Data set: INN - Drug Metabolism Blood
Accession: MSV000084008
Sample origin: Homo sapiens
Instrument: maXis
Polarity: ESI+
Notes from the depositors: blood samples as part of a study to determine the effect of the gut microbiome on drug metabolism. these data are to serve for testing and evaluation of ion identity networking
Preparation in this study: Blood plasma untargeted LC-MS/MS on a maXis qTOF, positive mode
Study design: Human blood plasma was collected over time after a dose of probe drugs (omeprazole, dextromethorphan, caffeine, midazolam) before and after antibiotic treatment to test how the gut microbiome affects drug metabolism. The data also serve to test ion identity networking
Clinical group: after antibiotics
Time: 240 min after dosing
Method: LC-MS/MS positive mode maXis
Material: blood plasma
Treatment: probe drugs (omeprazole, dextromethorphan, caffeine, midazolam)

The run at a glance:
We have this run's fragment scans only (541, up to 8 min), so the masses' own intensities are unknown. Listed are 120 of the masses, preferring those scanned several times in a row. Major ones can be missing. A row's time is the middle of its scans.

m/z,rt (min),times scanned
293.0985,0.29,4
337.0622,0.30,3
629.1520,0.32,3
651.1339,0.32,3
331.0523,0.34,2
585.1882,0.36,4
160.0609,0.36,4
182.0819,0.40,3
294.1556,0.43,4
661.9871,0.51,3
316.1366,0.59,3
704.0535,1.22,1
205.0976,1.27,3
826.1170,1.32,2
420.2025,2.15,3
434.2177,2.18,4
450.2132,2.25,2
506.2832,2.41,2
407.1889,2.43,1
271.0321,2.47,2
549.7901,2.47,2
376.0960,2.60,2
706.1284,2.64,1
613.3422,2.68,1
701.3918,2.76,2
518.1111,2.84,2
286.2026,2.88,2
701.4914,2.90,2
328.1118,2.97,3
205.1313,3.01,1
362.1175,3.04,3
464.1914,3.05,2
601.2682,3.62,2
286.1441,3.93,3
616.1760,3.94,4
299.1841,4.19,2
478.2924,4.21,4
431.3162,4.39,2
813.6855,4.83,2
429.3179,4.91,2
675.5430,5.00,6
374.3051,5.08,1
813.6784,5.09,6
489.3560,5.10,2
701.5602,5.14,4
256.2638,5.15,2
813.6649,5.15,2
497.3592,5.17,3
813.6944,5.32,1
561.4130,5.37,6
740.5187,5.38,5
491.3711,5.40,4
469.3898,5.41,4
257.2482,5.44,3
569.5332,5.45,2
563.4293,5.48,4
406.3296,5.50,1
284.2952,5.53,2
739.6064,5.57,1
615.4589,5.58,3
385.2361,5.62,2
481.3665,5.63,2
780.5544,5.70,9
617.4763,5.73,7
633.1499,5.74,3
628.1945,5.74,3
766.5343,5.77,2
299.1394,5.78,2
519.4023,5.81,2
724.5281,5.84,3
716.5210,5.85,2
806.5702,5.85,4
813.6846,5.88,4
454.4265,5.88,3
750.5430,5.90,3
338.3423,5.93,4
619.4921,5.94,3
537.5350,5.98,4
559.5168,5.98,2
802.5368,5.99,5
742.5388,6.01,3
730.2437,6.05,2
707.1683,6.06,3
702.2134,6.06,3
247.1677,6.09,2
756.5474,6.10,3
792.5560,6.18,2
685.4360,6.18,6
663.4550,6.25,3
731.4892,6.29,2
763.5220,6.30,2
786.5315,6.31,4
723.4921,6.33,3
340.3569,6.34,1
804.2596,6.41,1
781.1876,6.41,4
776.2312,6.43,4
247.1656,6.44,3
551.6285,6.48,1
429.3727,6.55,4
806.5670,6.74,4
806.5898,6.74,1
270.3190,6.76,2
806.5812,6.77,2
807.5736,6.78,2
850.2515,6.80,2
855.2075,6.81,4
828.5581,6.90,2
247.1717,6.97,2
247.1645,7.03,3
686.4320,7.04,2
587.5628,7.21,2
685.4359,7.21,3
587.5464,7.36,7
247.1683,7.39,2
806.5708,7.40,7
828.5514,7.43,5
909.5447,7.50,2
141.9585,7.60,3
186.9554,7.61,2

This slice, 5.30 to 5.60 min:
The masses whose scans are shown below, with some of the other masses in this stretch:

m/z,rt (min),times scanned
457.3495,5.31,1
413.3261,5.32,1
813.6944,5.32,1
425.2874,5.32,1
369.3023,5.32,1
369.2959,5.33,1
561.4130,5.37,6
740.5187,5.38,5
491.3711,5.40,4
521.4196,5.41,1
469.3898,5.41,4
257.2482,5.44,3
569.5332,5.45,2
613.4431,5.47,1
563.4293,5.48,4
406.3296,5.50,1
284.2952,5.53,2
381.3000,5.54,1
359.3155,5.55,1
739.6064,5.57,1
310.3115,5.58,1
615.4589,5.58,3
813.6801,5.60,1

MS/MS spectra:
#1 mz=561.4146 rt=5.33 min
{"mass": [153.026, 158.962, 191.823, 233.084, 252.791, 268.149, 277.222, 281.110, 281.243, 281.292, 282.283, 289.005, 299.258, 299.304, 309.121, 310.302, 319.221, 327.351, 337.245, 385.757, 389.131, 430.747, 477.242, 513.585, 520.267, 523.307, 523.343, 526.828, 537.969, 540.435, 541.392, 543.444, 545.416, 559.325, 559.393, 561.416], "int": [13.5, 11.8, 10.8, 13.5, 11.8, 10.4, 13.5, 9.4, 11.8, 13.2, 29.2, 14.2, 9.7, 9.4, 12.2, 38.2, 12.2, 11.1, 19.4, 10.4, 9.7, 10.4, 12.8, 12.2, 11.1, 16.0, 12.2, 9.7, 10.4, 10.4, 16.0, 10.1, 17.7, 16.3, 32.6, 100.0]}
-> Best ion formula, uncertain: C32H58NaO6+. A better scan would help confirm this. Some main peaks are unassigned, so the spectrum may be mixed.

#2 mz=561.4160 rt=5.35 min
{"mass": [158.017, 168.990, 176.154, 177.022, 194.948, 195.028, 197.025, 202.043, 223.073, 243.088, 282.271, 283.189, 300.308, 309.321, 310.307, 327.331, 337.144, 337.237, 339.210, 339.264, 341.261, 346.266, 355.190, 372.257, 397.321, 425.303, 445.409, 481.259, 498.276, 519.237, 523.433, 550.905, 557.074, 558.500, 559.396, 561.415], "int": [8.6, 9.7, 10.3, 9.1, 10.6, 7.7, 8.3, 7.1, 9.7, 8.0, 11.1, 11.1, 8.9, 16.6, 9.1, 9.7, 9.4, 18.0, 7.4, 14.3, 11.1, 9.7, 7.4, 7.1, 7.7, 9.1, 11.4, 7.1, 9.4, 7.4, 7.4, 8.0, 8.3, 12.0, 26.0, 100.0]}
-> Best ion formula, uncertain: C32H58NaO6+. A better scan would help confirm this.

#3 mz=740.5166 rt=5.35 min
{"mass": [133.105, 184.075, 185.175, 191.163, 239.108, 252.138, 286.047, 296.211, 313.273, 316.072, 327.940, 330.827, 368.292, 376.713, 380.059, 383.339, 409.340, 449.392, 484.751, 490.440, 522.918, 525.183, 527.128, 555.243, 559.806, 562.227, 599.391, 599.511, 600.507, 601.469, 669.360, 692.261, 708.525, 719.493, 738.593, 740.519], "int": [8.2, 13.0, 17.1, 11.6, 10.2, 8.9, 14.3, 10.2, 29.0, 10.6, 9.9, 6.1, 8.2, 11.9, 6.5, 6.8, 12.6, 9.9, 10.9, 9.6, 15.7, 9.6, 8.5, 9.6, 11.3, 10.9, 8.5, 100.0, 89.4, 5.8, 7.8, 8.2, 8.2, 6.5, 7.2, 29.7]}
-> Best ion formula, uncertain: C41H75NO8P+. Class: Glycerophospholipids.
Annotated peaks: 191.163 C10H23O3+ | 239.108 C16H15O2+ | 313.273 C19H37O3+ | 409.340 C22H50O4P+ | 490.440 C28H61NO3P+ | 600.507 C35H71NO4P+ loss of C6H4O4 | 740.519 C41H75NO8P+ (precursor)

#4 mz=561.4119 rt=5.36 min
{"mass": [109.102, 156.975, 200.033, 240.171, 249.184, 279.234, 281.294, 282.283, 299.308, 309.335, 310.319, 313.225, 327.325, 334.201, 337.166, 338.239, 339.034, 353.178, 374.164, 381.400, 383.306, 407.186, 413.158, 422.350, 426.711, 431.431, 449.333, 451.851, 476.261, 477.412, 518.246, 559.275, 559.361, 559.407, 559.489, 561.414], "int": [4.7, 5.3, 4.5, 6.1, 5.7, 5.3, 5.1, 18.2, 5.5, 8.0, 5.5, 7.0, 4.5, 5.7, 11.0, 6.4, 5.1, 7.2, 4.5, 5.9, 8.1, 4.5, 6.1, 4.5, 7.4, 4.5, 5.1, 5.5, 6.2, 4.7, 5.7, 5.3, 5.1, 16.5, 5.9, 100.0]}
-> Best ion formula, uncertain: C32H58NaO6+. A better scan would help confirm this.

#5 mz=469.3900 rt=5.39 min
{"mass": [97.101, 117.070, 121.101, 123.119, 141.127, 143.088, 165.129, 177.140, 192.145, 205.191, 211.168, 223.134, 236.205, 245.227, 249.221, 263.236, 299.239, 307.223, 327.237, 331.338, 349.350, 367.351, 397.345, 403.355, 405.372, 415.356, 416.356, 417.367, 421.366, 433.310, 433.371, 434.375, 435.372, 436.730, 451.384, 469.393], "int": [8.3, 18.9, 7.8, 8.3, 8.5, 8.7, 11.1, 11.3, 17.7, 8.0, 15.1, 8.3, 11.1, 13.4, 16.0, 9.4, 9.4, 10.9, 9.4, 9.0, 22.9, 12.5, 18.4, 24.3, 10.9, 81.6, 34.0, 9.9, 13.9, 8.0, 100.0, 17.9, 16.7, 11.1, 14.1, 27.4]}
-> Best ion formula, uncertain: C28H53O5+.
Annotated peaks: 97.101 C7H13+ | 117.070 C9H9+ | 121.101 C9H13+ | 141.127 C9H17O+ | 165.129 C11H17O+ | 211.168 C13H23O2+ | 223.134 C13H19O3+ | 245.227 C18H29+ | 249.221 C17H29O+ | 263.236 C18H31O+ | 331.338 C24H43+ loss of C4H10O5 | 349.350 C24H45O+ loss of C4H8O4 | 397.345 C28H45O+ | 403.355 C27H47O2+ | 405.372 C27H49O2+ loss of CH2O2 + H2O | 415.356 C28H47O2+ loss of 3 H2O | 421.366 C27H49O3+ loss of CH4O2 | 433.371 C28H49O3+ loss of 2 H2O | 469.393 C28H53O5+ (precursor)

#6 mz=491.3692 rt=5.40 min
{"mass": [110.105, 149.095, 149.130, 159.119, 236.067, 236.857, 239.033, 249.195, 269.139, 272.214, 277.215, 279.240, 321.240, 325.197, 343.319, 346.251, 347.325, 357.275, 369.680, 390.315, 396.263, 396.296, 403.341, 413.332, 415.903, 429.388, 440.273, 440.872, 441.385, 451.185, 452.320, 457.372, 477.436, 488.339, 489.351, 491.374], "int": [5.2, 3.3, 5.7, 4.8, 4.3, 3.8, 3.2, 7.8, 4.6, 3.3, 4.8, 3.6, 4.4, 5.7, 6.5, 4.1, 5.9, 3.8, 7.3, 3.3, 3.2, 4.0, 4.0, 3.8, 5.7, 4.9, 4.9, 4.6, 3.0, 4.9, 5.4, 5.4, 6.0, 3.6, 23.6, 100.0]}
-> Best ion formula, uncertain: C30H51O5+. A better scan would help confirm this.

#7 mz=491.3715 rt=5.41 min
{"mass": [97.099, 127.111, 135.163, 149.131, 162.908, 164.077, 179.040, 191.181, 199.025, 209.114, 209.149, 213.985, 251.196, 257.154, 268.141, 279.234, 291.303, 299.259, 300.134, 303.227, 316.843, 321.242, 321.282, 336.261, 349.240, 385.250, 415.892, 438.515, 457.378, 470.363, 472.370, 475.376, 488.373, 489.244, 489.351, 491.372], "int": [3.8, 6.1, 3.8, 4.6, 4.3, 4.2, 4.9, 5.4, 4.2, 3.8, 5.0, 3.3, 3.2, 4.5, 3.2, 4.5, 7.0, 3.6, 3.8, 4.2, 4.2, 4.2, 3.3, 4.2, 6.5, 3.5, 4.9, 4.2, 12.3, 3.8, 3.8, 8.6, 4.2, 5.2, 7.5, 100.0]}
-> Best ion formula, uncertain: C30H51O5+. A better scan would help confirm this.

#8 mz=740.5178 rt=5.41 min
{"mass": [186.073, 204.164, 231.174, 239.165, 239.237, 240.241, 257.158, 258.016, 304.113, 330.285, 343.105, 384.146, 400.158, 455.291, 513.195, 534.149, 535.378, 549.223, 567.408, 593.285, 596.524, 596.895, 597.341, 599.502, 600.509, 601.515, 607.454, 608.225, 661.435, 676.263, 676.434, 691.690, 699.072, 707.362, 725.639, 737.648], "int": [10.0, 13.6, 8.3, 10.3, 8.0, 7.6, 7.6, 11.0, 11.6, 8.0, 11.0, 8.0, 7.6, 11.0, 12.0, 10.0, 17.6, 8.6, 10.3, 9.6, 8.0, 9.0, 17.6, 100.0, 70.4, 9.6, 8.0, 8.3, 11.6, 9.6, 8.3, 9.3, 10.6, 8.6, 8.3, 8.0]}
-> Likely the lipid PE 36:4 (C41H74NO8P, [M+H]+).
Annotated peaks: 231.174 C16H23O+ | 239.165 C14H23O3+ | 239.237 C16H31O+ | 455.291 C25H44O5P+ | 535.378 C28H56O7P+ | 567.408 C29H60O8P+ loss of C12H15N | 596.524 C36H70NO5+ loss of C5H5O3P | 599.502 C39H67O4+ loss of C2H8NO4P | 600.509 C35H71NO4P+ loss of C6H4O4

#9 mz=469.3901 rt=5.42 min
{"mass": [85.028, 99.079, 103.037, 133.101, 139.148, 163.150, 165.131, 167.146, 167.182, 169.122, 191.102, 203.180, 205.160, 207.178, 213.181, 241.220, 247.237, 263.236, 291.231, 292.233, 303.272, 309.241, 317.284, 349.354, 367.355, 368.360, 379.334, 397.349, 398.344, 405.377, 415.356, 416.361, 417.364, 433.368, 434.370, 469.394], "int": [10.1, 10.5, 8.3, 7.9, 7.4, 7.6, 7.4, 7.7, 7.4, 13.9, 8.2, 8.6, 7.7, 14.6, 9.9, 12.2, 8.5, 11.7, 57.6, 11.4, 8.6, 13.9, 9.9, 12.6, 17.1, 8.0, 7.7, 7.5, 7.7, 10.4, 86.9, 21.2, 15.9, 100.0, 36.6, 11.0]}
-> Best ion formula, uncertain: C28H53O5+.
Annotated peaks: 85.028 C4H5O2+ | 99.079 C6H11O+ | 103.037 C4H7O3+ | 133.101 C10H13+ | 139.148 C10H19+ | 169.122 C10H17O2+ | 203.180 C15H23+ | 205.160 C14H21O+ | 263.236 C18H31O+ | 309.241 C19H33O3+ loss of C9H20O2 | 367.355 C24H47O2+ loss of C4H6O3 | 379.334 C28H43+ | 397.349 C28H45O+ | 405.377 C27H49O2+ loss of CH2O2 + H2O | 415.356 C28H47O2+ loss of 3 H2O | 433.368 C28H49O3+ loss of 2 H2O | 469.394 C28H53O5+ (precursor)

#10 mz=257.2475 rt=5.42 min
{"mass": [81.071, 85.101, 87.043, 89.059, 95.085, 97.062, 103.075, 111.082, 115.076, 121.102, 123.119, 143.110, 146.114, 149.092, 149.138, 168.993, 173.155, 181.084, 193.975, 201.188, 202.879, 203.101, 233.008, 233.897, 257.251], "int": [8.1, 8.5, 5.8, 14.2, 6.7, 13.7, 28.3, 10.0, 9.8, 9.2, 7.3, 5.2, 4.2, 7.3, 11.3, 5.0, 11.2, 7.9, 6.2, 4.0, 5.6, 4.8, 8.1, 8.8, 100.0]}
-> Ion C16H33O2+, likely [M+H]+ of C16H32O2; structure open. Class: Fatty Acyls.
Annotated peaks: 81.071 C6H9+ | 85.101 C6H13+ loss of C10H20O2 | 87.043 C4H7O2+ loss of C12H26 | 95.085 C7H11+ | 103.075 C5H11O2+ loss of C11H22 | 111.082 C7H11O+ | 115.076 C6H11O2+ loss of C10H22 | 121.102 C9H13+ | 173.155 C10H21O2+ loss of C6H12

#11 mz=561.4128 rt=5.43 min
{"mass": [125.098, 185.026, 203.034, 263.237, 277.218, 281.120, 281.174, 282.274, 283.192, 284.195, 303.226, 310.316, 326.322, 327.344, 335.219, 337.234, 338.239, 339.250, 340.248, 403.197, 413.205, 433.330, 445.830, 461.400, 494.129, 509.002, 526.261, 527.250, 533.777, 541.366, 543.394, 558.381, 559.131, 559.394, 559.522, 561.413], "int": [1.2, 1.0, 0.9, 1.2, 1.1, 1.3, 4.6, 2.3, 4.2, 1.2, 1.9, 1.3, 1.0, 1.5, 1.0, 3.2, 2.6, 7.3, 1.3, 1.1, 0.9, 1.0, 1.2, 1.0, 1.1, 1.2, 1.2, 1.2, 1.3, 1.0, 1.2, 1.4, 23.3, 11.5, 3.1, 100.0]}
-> Best ion formula, uncertain: C32H58NaO6+. A better scan would help confirm this.

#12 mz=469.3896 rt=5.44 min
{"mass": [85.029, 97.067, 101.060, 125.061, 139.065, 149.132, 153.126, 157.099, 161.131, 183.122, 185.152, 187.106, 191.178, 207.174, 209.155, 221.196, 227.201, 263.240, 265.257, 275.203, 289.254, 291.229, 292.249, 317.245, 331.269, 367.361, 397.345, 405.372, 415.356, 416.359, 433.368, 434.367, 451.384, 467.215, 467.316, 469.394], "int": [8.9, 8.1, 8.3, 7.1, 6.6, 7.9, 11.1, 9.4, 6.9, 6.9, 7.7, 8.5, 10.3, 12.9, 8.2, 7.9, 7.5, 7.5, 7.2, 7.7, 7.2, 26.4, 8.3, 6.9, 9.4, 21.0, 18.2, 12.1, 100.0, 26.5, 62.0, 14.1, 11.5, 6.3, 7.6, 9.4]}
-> Best ion formula, uncertain: C28H53O5+.
Annotated peaks: 85.029 C4H5O2+ | 101.060 C5H9O2+ | 125.061 C7H9O2+ | 149.132 C11H17+ | 153.126 C10H17O+ | 161.131 C12H17+ | 185.152 C11H21O2+ | 191.178 C14H23+ | 207.174 C14H23O+ | 209.155 C13H21O2+ | 227.201 C14H27O2+ | 367.361 C24H47O2+ loss of C4H6O3 | 397.345 C28H45O+ | 405.372 C27H49O2+ loss of CH2O2 + H2O | 415.356 C28H47O2+ loss of 3 H2O | 433.368 C28H49O3+ loss of 2 H2O | 469.394 C28H53O5+ (precursor)

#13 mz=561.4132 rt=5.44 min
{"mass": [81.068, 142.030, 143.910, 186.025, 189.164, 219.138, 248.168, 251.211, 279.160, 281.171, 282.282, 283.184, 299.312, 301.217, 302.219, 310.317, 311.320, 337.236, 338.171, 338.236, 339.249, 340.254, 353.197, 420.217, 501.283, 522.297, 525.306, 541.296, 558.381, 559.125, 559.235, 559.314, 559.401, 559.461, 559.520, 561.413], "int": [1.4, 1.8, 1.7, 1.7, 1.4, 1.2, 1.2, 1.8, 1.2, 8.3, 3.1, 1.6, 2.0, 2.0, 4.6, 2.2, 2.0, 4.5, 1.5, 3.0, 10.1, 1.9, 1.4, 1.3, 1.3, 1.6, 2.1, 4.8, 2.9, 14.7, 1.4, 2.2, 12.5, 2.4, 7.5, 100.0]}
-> Best ion formula, uncertain: C32H58NaO6+. A better scan would help confirm this.

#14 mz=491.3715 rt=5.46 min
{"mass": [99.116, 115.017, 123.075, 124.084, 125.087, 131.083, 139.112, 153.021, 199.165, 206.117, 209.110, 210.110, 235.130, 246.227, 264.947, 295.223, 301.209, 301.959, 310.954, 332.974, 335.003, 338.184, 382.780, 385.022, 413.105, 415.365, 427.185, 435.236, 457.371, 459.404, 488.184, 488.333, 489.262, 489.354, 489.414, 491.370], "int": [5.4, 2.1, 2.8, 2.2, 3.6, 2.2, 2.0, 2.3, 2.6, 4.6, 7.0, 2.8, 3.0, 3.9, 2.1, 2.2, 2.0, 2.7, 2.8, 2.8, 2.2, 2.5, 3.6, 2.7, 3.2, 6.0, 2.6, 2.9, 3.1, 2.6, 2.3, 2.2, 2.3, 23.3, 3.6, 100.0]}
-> Best ion formula, uncertain: C30H51O5+. A better scan would help confirm this.

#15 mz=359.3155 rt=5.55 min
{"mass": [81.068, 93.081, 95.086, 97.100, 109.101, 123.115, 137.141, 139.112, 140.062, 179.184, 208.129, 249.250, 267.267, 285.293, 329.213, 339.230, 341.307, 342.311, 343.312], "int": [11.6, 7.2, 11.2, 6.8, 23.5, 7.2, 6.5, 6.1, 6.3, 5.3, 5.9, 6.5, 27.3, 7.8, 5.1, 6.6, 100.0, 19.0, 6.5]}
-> Tentatively the lipid MG 18:0 (C21H42O4, [M+H]+).
Annotated peaks: 81.068 C6H9+ | 95.086 C7H11+ | 97.100 C7H13+ | 109.101 C8H13+ | 123.115 C9H15+ | 139.112 C9H15O+ | 267.267 C18H35O+ loss of C3H8O3 | 341.307 C21H41O3+ loss of H2O

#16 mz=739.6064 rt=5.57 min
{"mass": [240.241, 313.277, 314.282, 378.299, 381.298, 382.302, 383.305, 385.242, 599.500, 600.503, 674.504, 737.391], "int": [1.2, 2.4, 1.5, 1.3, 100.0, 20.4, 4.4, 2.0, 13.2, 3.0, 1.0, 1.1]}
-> Elutes with scan 15, and the two masses fit one molecule, C21H42O4, as [M+H]+ there and [2M+Na]+ here. So this ion is probably C42H84NaO8+.

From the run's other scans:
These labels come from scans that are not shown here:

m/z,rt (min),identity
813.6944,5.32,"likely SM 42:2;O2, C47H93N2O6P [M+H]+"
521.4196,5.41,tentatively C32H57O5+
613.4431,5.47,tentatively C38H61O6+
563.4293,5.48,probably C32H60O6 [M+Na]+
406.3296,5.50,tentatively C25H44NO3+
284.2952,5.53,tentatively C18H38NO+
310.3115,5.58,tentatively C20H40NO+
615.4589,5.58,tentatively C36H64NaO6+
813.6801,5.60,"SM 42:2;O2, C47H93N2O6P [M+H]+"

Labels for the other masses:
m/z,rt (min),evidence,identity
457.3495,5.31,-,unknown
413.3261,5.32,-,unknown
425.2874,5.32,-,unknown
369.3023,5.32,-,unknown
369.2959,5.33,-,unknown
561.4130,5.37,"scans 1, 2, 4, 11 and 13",tentatively C32H58NaO6+ (the spectrum may be mixed)
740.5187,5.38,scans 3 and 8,"likely PE 36:4, C41H74NO8P [M+H]+"
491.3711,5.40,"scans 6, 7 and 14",tentatively C30H51O5+
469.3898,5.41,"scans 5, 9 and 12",tentatively C28H53O5+
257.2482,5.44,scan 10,probably C16H32O2 [M+H]+
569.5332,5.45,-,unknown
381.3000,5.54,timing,probably [M+Na]+ of the molecule that gives 359.3155 (tentatively MG 18:0)
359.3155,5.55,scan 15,"tentatively MG 18:0, C21H42O4 [M+H]+"
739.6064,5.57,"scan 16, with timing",probably [2M+Na]+ of the molecule that gives 359.3155 (tentatively MG 18:0)

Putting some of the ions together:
- At 5.55 min, 3 masses probably come from one molecule, tentatively MG 18:0 (C21H42O4): 359.3155 [M+H]+, 381.3000 [M+Na]+ and 739.6064 [2M+Na]+.